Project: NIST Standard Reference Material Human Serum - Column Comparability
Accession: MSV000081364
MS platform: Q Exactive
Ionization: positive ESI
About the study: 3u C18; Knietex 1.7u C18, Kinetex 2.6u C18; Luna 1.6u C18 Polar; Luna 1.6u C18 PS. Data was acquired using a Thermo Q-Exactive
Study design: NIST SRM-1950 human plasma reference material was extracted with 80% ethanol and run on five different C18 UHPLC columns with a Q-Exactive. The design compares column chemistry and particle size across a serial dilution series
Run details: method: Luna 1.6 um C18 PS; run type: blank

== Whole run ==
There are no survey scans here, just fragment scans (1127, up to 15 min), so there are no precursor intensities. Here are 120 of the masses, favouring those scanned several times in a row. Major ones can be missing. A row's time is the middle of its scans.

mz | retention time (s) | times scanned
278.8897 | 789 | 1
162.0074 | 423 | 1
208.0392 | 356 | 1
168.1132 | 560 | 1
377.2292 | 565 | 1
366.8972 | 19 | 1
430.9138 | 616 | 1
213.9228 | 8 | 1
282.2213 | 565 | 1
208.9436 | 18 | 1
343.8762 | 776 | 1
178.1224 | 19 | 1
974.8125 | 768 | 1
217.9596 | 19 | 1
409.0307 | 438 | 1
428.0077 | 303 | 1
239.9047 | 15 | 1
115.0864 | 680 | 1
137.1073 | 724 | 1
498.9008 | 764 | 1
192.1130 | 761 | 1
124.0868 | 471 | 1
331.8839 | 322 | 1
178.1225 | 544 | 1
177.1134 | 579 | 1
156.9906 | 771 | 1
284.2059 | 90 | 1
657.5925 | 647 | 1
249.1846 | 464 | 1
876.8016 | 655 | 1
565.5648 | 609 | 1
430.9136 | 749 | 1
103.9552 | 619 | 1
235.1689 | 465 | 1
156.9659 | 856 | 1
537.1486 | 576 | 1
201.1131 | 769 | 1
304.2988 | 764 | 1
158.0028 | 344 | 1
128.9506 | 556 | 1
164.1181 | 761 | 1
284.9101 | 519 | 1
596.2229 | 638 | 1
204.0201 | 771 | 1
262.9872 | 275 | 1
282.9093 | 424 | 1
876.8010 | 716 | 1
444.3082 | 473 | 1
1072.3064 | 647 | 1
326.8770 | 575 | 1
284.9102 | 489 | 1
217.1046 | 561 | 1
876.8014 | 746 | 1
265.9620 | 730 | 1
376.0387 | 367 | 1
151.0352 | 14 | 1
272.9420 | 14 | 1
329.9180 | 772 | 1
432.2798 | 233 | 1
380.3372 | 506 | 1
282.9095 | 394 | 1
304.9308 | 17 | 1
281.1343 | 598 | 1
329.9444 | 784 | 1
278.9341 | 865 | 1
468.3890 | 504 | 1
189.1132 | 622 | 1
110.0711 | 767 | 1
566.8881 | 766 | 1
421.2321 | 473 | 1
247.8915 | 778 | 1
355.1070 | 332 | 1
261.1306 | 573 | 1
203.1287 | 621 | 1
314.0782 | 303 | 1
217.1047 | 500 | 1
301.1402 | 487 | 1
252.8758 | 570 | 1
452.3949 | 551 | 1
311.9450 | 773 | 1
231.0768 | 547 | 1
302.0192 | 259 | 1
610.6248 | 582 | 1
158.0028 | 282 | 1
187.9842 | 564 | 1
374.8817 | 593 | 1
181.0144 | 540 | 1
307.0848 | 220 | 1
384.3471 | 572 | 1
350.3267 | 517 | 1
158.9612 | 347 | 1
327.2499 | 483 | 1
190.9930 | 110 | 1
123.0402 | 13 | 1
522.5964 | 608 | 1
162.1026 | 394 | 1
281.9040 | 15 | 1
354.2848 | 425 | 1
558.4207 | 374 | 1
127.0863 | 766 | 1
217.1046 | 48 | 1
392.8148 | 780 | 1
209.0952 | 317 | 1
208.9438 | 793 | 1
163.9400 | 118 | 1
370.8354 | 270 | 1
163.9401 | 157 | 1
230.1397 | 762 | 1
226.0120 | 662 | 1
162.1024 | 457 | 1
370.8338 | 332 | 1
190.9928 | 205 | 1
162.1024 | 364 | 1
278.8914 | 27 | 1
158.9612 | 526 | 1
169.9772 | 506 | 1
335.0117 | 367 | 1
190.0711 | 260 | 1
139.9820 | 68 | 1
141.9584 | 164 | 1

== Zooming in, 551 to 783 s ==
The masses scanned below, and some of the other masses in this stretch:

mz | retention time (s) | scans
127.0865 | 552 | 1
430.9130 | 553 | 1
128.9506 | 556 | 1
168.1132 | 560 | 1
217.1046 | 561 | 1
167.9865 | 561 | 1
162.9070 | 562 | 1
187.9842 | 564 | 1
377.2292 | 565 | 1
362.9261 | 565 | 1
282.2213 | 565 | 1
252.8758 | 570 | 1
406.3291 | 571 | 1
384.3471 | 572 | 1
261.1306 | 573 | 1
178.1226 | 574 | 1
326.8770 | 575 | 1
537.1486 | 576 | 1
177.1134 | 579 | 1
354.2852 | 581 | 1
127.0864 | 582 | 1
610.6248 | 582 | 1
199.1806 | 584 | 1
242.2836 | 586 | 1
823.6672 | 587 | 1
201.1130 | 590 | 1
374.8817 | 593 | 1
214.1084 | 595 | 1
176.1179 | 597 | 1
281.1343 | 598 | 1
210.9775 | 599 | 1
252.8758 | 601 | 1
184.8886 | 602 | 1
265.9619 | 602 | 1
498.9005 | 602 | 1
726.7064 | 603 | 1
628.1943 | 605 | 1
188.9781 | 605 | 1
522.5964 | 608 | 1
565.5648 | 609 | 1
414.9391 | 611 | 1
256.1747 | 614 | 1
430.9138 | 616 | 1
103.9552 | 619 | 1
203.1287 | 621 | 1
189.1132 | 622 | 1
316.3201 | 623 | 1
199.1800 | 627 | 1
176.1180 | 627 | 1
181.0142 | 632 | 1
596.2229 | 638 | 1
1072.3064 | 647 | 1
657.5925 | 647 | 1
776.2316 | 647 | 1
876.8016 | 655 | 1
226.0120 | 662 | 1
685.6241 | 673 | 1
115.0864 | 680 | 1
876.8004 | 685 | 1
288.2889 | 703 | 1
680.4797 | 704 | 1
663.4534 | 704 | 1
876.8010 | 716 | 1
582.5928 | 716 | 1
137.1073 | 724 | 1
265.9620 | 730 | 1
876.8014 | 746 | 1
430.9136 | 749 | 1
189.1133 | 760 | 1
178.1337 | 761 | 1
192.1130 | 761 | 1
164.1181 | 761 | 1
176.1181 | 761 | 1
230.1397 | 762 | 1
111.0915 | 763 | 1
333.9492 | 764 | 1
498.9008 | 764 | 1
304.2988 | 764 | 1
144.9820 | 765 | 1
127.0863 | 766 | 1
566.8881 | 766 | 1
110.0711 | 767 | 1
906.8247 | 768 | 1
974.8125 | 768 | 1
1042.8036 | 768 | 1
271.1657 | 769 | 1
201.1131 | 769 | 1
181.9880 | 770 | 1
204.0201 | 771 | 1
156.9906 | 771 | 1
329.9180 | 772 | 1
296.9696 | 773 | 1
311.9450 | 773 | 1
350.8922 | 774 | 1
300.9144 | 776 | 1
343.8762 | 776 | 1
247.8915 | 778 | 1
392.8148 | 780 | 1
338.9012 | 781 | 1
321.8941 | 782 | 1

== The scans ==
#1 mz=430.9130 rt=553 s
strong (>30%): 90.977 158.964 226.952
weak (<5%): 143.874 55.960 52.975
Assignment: Reads as salt cluster ion. Confidence 0.80.

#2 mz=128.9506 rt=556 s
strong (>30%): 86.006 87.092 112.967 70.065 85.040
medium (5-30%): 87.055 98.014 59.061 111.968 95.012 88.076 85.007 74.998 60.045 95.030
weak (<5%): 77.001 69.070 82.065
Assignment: Unassigned.

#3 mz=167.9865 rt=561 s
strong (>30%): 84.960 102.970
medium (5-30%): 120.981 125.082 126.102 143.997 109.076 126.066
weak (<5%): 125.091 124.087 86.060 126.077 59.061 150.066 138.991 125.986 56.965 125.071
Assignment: Reads as inorganic or metal-containing ion. A better scan would help confirm this. Confidence 0.78.

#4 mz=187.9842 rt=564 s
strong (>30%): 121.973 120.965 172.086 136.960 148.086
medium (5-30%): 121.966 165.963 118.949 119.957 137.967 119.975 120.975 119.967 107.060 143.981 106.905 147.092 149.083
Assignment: Reads as inorganic or metal-containing ion. Confidence 0.80.

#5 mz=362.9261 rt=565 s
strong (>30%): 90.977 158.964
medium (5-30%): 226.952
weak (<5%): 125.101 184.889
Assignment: Reads as salt cluster ion. Confidence 0.94.

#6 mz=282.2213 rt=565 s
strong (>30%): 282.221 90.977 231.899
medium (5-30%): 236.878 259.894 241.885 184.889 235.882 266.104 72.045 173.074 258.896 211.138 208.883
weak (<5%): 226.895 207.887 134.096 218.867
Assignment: Ion formula probably C20H28N+. A better scan would help confirm this. Some main peaks are unassigned, so the spectrum may be mixed.

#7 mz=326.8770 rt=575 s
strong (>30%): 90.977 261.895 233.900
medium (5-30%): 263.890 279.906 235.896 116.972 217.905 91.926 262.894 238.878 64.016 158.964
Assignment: Reads as inorganic or metal-containing ion. Confidence 0.80.

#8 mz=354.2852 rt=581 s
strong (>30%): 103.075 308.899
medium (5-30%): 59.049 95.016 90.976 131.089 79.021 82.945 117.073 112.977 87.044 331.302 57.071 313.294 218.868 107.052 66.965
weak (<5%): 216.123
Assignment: Ion formula probably C17H40NO6+. A better scan would help confirm this. Confidence 0.69.
Fragment ions:
- m/z 57.071 C4H9+
- m/z 59.049 C3H7O+
- m/z 87.044 C4H7O2+
- m/z 103.075 C5H11O2+
Structure candidates for C17H36O6 [M+NH4]+, most likely first:
- CCCCOCCOCCOCOCCOCCOCCCC 0.13
- CCCCCCOCCOCCOCCOCCOCCOC 0.04
- other 0.83

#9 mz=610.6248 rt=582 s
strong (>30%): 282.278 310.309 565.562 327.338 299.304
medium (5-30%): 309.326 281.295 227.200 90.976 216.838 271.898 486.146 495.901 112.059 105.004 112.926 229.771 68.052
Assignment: Tentative formulas, best first: C38H80N3O2+ 0.44. Mass differences fit C2H7N to 565.562.

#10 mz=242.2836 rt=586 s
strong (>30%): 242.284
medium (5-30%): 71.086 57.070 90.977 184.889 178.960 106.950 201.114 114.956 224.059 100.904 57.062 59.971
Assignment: Composition C16H36N+; not identified further.

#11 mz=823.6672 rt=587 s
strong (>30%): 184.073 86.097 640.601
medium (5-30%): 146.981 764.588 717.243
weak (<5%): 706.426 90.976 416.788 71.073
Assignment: Ion formula probably C46H93N2NaO6P+. Confidence 0.58.
Fragment ions:
- m/z 86.097 C5H12N+
- m/z 764.588 C43H84NNaO6P+ loss of C3H9N

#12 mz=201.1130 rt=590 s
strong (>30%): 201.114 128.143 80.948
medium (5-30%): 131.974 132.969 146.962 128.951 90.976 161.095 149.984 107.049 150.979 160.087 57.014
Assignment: Ion formula probably C11H13N4+. This spectrum alone may not be enough to confirm it. Some main peaks are unassigned, so the spectrum may be mixed.

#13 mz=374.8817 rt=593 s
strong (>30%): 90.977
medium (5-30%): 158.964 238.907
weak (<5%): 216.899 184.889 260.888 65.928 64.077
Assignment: Reads as inorganic or metal-containing ion. Confidence 0.80.

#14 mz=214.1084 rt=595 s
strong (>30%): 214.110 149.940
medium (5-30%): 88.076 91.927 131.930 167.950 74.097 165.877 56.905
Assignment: Unassigned.

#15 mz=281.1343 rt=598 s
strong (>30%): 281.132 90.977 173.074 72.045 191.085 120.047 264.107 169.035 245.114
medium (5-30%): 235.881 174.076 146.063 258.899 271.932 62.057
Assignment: Mass differences fit NH3 to 264.107, 2 H2O to 245.114.

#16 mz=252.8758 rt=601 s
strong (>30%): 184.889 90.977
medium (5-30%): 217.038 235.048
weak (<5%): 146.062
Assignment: Reads as inorganic or metal-containing ion. Confidence 0.80.

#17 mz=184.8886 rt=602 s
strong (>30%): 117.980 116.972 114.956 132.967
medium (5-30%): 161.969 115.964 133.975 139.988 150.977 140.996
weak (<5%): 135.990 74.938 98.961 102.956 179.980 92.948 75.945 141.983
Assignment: Reads as inorganic or metal-containing ion. Confidence 0.80.

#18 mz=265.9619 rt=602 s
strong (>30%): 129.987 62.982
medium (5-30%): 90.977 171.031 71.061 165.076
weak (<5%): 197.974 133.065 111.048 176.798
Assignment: Reads as inorganic or metal-containing ion. Confidence 0.80.

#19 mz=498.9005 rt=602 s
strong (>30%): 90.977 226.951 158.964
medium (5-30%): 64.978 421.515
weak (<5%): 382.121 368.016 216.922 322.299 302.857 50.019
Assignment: Reads as salt cluster ion. Confidence 0.96.

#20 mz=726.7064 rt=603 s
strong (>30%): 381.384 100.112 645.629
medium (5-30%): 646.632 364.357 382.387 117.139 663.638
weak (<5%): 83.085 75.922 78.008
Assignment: Unassigned.

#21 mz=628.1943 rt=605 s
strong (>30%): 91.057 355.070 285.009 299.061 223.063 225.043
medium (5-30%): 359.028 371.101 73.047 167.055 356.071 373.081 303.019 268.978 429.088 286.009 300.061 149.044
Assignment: Reads as siloxane background ion. Confidence 0.95.

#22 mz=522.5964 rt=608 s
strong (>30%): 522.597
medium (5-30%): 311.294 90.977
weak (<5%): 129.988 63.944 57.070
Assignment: Ion formula probably C36H76N+.

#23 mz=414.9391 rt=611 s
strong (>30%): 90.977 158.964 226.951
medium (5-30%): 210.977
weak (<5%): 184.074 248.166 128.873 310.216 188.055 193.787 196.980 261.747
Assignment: Reads as inorganic or metal-containing ion. Confidence 0.80.

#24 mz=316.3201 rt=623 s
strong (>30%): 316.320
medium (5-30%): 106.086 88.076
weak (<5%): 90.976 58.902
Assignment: Ion formula probably C19H42NO2+. Confidence 0.54.
Fragment ions:
- m/z 88.076 C4H10NO+
- m/z 106.086 C4H12NO2+
- m/z 316.320 precursor

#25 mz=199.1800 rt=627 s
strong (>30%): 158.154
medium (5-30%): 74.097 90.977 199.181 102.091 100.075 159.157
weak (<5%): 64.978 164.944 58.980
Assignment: Ion formula probably C11H23N2O+. Confidence 0.89.
Fragment ions:
- m/z 74.097 C4H12N+
- m/z 100.075 C5H10NO+ loss of C6H13N
- m/z 102.091 C5H12NO+ loss of C6H11N
- m/z 158.154 C9H20NO+ loss of C2H3N
- m/z 199.181 precursor

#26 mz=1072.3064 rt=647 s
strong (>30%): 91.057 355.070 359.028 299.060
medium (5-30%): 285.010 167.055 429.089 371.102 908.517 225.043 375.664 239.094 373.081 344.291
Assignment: Reads as siloxane background ion. Confidence 0.95.

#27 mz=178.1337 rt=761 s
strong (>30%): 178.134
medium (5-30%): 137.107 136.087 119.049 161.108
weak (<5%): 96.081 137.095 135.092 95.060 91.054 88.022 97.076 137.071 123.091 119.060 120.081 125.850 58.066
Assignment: Composition C10H16N3+; not identified further. A better scan would help confirm this. Confidence 0.98.
Fragment ions:
- m/z 58.066 C3H8N+
- m/z 91.054 C7H7+ loss of C3H9N3
- m/z 95.060 C5H7N2+ loss of C5H9N
- m/z 96.081 C6H10N+ loss of C4H6N2
- m/z 97.076 C5H9N2+ loss of C5H7N
- m/z 119.060 C7H7N2+ loss of C3H9N
- m/z 120.081 C8H10N+ loss of C2H6N2
- m/z 123.091 C7H11N2+ loss of C3H5N
- m/z 135.092 C8H11N2+ loss of C2H5N
- m/z 136.087 C7H10N3+ loss of C3H6
- m/z 137.107 C8H13N2+ loss of C2H3N
- m/z 161.108 C10H13N2+ loss of NH3
- m/z 178.134 precursor

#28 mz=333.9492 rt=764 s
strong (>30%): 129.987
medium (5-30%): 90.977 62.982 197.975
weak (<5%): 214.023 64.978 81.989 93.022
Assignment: Reads as inorganic or metal-containing ion. Confidence 0.80.

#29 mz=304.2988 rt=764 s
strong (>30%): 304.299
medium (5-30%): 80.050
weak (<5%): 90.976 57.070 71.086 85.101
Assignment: [M]+ of C21H38N; probably Cetylpyridinium, CCCCCCCCCCCCCCCC[n+]1ccccc1 or a near isomer. Confidence 0.85. Likely class: Pyridines and derivatives.
Fragment ions:
- m/z 57.070 C4H9+
- m/z 71.086 C5H11+
- m/z 80.050 C5H6N+
- m/z 304.299 precursor
Structure candidates for C21H38N [M]+, most likely first:
- Cetylpyridinium, CCCCCCCCCCCCCCCC[n+]1ccccc1 0.47
- other 0.53

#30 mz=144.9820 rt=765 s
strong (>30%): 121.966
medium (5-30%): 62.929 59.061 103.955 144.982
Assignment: Reads as inorganic or metal-containing ion. Confidence 0.80.

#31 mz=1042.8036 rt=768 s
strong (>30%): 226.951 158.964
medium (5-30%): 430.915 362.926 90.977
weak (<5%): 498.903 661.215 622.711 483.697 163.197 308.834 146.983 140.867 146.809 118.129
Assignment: Reads as salt cluster ion. Confidence 0.90.

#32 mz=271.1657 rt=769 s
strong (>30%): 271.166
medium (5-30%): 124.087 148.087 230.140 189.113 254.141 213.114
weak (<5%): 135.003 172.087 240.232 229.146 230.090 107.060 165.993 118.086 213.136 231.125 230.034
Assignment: Ion formula probably C14H19N6+. Confidence 0.58.
Fragment ions:
- m/z 107.060 C6H7N2+
- m/z 124.087 C6H10N3+
- m/z 148.087 C8H10N3+
- m/z 172.087 C10H10N3+ loss of C4H9N3
- m/z 189.113 C10H13N4+ loss of C4H6N2
- m/z 213.114 C12H13N4+ loss of C2H6N2
- m/z 229.146 C13H17N4+ loss of CH2N2
- m/z 230.140 C12H16N5+ loss of C2H3N
- m/z 254.141 C14H16N5+ loss of NH3
- m/z 271.166 precursor

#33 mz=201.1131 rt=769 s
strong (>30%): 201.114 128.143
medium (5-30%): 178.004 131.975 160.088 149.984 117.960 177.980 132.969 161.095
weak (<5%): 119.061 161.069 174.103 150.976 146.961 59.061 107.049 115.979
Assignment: Ion formula probably C11H13N4+. This spectrum alone may not be enough to confirm it.

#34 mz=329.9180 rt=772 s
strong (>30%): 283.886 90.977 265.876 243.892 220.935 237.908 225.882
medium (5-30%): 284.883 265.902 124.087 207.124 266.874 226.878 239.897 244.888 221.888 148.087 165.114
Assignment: Reads as inorganic or metal-containing ion. Confidence 0.80.

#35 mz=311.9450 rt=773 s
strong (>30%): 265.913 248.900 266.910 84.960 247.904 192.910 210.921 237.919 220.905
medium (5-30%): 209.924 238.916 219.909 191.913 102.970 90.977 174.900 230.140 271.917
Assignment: Reads as inorganic or metal-containing ion. Confidence 0.80.

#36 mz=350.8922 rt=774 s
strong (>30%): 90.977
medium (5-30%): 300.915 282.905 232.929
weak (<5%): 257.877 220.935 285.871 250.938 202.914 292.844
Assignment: Reads as inorganic or metal-containing ion. Confidence 0.80.

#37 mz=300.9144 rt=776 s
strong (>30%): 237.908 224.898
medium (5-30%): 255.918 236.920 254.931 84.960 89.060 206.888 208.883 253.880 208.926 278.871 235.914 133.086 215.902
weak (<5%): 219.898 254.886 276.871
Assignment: Reads as inorganic or metal-containing ion. Confidence 0.80.

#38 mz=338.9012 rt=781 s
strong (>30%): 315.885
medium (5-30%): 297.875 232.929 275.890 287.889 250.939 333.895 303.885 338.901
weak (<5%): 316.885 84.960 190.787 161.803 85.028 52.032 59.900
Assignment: Reads as inorganic or metal-containing ion. Confidence 0.80.

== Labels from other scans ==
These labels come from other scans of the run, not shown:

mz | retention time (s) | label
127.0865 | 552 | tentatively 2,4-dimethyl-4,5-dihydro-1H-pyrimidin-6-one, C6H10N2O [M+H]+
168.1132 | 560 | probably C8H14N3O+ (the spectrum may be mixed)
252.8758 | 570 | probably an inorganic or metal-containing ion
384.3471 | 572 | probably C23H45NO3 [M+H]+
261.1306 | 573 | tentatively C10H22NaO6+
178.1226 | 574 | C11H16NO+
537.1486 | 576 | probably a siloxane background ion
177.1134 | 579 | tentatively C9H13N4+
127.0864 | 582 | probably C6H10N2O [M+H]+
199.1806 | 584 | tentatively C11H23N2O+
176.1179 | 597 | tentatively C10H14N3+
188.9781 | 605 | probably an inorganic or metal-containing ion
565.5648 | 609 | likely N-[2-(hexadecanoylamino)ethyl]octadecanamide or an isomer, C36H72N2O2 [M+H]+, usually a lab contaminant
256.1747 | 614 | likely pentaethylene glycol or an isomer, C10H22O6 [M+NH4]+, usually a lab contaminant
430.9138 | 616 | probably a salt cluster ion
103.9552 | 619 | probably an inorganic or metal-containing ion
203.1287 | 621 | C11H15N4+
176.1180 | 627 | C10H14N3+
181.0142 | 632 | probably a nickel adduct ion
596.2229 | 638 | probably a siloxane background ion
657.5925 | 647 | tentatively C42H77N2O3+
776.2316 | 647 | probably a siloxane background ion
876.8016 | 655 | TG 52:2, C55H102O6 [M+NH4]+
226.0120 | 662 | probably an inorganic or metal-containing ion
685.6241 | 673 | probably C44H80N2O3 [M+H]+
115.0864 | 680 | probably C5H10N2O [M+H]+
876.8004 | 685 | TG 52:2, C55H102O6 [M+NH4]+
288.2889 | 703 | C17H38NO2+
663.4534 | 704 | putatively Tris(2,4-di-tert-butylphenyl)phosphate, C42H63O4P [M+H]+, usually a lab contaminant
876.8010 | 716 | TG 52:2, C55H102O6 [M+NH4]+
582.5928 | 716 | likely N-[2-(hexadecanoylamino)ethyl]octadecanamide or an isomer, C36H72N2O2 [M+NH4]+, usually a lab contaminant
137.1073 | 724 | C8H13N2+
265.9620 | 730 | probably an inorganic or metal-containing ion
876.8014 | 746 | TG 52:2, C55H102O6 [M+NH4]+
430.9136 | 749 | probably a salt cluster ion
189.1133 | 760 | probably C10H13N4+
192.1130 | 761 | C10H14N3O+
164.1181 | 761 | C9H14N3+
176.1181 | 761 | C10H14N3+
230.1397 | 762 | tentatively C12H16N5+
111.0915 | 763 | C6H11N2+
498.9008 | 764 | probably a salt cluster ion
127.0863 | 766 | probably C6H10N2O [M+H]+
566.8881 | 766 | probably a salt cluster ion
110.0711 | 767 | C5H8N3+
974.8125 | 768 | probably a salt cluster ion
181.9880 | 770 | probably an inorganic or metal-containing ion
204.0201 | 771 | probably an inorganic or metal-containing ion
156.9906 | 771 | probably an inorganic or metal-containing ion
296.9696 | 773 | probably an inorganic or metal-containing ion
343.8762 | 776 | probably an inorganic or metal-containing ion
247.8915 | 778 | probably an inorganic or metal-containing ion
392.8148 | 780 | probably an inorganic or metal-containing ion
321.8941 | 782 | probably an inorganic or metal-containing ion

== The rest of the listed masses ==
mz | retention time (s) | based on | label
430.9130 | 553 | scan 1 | probably a salt cluster ion
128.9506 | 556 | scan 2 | not assigned
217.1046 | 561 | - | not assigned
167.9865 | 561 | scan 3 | probably an inorganic or metal-containing ion
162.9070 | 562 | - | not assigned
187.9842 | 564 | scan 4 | probably an inorganic or metal-containing ion
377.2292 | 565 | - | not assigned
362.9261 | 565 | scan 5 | probably a salt cluster ion
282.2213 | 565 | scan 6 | tentatively C20H28N+ (the spectrum may be mixed)
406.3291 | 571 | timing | probably [M+Na]+ of the molecule that gives 384.3471 (C23H45NO3)
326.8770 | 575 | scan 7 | probably an inorganic or metal-containing ion
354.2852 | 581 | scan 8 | tentatively C17H40NO6+
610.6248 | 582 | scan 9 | not assigned
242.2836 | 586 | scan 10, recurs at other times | probably C16H36N+ (perhaps background, or a peak's tail)
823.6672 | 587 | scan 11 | tentatively C46H93N2NaO6P+
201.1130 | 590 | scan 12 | tentatively C11H13N4+ (the spectrum may be mixed)
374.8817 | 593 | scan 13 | probably an inorganic or metal-containing ion
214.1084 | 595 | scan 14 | not assigned
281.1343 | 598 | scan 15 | not assigned
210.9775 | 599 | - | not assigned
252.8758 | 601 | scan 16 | probably an inorganic or metal-containing ion
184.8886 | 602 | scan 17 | probably an inorganic or metal-containing ion
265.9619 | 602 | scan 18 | probably an inorganic or metal-containing ion
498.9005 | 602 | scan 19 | probably a salt cluster ion
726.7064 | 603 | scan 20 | not assigned
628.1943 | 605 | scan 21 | probably a siloxane background ion
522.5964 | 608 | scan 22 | tentatively C36H76N+
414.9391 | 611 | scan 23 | probably an inorganic or metal-containing ion
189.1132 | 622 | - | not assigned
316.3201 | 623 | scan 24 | tentatively C19H42NO2+
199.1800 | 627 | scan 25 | tentatively C11H23N2O+
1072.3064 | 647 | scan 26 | probably a siloxane background ion
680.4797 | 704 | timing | probably [M+NH4]+ of the molecule that gives 663.4534 (putatively Tris(2,4-di-tert-butylphenyl)phosphate), usually a lab contaminant
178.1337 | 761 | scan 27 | probably C10H16N3+
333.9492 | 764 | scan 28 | probably an inorganic or metal-containing ion
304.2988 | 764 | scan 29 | likely Cetylpyridinium or an isomer, C21H38N [M]+, usually a lab contaminant
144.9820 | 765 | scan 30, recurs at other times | probably an inorganic or metal-containing ion (perhaps background, or a peak's tail)
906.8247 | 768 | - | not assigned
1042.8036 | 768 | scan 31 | probably a salt cluster ion
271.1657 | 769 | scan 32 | tentatively C14H19N6+
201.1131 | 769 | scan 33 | tentatively C11H13N4+
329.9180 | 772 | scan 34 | probably an inorganic or metal-containing ion
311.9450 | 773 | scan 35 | probably an inorganic or metal-containing ion
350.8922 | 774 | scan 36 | probably an inorganic or metal-containing ion
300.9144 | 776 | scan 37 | probably an inorganic or metal-containing ion
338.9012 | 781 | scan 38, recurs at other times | probably an inorganic or metal-containing ion (perhaps background, or a peak's tail)

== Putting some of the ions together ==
- At 572 s, 2 masses probably come from one molecule, C23H45NO3: 384.3471 [M+H]+ and 406.3291 [M+Na]+.
- At 704 s, 2 masses probably come from one molecule, putatively Tris(2,4-di-tert-butylphenyl)phosphate (C42H63O4P), usually a lab contaminant: 663.4534 [M+H]+ and 680.4797 [M+NH4]+.